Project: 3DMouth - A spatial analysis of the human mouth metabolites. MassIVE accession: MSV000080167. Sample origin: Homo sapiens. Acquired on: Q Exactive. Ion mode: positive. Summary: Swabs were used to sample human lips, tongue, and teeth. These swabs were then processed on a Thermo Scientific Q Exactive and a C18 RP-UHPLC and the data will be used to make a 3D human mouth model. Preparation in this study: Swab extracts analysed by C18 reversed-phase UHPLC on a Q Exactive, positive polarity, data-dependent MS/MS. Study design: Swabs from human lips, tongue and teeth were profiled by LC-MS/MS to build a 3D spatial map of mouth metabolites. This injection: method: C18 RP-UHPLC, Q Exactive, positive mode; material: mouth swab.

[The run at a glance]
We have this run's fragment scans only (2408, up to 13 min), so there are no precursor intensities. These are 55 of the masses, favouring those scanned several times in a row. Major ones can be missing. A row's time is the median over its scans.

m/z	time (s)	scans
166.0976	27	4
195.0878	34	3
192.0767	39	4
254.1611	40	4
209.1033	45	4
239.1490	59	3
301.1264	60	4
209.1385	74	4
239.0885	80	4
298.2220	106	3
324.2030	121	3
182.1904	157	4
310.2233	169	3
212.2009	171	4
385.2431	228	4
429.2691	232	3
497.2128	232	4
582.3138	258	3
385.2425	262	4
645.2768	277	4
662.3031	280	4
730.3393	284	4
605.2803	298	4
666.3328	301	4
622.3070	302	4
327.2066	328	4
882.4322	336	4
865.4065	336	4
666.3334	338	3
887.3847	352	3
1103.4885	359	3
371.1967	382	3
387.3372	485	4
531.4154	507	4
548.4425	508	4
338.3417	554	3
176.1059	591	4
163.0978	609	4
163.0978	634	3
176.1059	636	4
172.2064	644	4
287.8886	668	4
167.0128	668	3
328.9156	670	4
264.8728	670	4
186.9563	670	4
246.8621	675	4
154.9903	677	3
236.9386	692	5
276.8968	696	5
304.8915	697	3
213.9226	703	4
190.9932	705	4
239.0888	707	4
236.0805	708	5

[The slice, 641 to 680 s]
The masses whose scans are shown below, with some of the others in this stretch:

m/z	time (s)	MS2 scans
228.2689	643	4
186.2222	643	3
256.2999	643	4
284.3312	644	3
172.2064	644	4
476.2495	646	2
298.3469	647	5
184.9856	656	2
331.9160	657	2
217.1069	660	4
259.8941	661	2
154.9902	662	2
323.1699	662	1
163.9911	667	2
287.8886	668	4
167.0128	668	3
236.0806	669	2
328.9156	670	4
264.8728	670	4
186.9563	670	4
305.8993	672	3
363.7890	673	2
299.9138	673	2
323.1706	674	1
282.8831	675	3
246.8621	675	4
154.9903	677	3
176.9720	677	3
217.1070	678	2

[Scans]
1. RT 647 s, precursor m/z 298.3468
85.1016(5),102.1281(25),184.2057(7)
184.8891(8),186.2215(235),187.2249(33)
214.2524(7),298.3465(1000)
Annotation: The ion is C20H44N+. Estimated probability 0.97.
Peak formulas, by exact mass:
298.3465: precursor
186.2215: C12H28N+
102.1281: C6H16N+

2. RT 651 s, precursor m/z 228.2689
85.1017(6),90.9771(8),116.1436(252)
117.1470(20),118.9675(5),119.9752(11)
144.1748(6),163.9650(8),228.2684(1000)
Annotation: The ion is C15H34N+. Estimated probability 1.00. Class: Organonitrogen compounds.
Peak formulas, by exact mass:
228.2684: precursor
116.1436: C7H18N+

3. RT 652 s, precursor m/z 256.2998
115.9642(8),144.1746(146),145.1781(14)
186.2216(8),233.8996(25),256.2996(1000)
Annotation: The ion is C17H38N+. Estimated probability 1.00.
Peak formulas, by exact mass:
256.2996: precursor
186.2216: C12H28N+ (loss of C5H10)
144.1746: C9H22N+

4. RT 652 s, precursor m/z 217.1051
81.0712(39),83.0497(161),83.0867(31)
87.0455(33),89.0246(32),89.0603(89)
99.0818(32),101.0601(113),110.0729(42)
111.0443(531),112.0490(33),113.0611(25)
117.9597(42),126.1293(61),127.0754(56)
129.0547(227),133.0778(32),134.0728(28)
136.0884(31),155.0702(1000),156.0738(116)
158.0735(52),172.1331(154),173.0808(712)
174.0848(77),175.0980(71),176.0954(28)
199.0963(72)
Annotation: The ion is C10H17O5+. Estimated probability 0.99.
Peak formulas, by exact mass:
199.0963: C10H15O4+ (loss of H2O)
175.0980: C8H15O4+ (loss of C2H2O)
129.0547: C6H9O3+ (loss of C4H8O2)
127.0754: C7H11O2+ (loss of C3H6O3)
111.0443: C6H7O2+
101.0601: C5H9O2+
89.0603: C4H9O2+
83.0497: C5H7O+

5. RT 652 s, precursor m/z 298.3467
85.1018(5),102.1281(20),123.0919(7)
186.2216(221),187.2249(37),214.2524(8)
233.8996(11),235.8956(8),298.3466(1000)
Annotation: The ion is C20H44N+. Estimated probability 0.97. Class: Organonitrogen compounds.
Peak formulas, by exact mass:
298.3466: precursor
186.2216: C12H28N+
102.1281: C6H16N+

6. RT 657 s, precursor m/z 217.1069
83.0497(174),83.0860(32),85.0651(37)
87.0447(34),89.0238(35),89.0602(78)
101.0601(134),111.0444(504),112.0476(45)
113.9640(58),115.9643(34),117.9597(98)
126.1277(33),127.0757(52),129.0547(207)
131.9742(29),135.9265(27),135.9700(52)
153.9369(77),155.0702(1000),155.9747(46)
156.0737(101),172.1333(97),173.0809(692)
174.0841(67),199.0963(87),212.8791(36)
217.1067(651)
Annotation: The ion is C10H17O5+. Estimated probability 0.99.
Peak formulas, by exact mass:
217.1067: precursor
199.0963: C10H15O4+ (loss of H2O)
129.0547: C6H9O3+ (loss of C4H8O2)
127.0757: C7H11O2+ (loss of C3H6O3)
111.0444: C6H7O2+
101.0601: C5H9O2+
89.0602: C4H9O2+
83.0497: C5H7O+

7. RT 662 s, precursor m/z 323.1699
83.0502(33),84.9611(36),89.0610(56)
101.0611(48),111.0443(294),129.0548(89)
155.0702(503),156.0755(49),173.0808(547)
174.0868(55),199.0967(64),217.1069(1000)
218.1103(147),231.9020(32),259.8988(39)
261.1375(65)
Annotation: The ion is C14H27O8+. Estimated probability 0.98.
Peak formulas, by exact mass:
217.1069: C10H17O5+
129.0548: C6H9O3+
111.0443: C6H7O2+
101.0611: C5H9O2+
89.0610: C4H9O2+

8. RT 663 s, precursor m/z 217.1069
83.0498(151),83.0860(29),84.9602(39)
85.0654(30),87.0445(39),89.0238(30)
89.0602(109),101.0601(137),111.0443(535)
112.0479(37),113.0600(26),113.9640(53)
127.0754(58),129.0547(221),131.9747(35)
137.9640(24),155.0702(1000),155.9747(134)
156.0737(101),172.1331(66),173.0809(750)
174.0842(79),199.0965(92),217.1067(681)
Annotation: The ion is C10H17O5+. Estimated probability 0.99.
Peak formulas, by exact mass:
217.1067: precursor
199.0965: C10H15O4+ (loss of H2O)
129.0547: C6H9O3+ (loss of C4H8O2)
127.0754: C7H11O2+ (loss of C3H6O3)
111.0443: C6H7O2+
101.0601: C5H9O2+
89.0602: C4H9O2+
83.0498: C5H7O+

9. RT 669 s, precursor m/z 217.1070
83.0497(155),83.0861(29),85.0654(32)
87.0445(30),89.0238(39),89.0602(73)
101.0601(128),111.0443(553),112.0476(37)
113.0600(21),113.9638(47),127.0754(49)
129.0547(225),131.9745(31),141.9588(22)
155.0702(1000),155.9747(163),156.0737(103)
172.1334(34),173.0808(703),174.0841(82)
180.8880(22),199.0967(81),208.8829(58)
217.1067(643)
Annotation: The ion is C10H17O5+. Estimated probability 0.99.
Peak formulas, by exact mass:
217.1067: precursor
199.0967: C10H15O4+ (loss of H2O)
129.0547: C6H9O3+ (loss of C4H8O2)
127.0754: C7H11O2+ (loss of C3H6O3)
111.0443: C6H7O2+
101.0601: C5H9O2+
89.0602: C4H9O2+
83.0497: C5H7O+

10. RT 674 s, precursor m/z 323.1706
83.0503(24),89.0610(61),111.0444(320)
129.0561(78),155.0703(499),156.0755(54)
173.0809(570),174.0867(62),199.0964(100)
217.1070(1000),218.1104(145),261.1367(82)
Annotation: The ion is C14H27O8+. Estimated probability 0.98.
Peak formulas, by exact mass:
261.1367: C12H21O6+ (loss of C2H6O2)
217.1070: C10H17O5+
129.0561: C6H9O3+
111.0444: C6H7O2+
89.0610: C4H9O2+

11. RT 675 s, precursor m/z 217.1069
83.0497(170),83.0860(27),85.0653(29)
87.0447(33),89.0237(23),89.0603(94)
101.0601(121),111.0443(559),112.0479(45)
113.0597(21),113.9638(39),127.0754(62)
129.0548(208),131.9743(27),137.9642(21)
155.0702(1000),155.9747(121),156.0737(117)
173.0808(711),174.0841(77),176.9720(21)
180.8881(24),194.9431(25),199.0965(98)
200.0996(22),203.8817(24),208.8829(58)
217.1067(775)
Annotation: The ion is C10H17O5+. Estimated probability 0.99.
Peak formulas, by exact mass:
217.1067: precursor
199.0965: C10H15O4+ (loss of H2O)
129.0548: C6H9O3+ (loss of C4H8O2)
127.0754: C7H11O2+ (loss of C3H6O3)
111.0443: C6H7O2+
101.0601: C5H9O2+
89.0603: C4H9O2+
83.0497: C5H7O+

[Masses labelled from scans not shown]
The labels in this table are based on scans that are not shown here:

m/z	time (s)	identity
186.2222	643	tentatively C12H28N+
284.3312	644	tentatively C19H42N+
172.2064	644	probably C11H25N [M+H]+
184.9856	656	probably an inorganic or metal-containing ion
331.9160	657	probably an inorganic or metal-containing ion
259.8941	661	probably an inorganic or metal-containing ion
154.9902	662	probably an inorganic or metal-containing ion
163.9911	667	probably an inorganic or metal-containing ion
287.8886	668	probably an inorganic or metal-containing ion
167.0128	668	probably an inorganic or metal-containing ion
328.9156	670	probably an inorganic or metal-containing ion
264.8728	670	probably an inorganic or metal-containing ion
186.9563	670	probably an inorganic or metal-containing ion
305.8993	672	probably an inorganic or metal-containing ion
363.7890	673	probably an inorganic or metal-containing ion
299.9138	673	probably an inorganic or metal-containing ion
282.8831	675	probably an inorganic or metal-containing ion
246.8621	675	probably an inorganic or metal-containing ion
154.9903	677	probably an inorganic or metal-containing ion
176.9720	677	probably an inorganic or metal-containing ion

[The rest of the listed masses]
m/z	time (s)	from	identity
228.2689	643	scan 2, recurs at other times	C15H34N+ (perhaps background, or a peak's tail)
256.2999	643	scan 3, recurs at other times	C17H38N+ (perhaps background, or a peak's tail)
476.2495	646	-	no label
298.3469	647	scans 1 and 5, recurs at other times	C20H44N+ (perhaps background, or a peak's tail)
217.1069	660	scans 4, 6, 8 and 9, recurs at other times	C10H17O5+ (perhaps background, or a peak's tail)
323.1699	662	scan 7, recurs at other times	C14H27O8+ (perhaps background, or a peak's tail)
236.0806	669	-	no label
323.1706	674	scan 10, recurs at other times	C14H27O8+ (perhaps background, or a peak's tail)
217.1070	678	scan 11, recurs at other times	C10H17O5+ (perhaps background, or a peak's tail)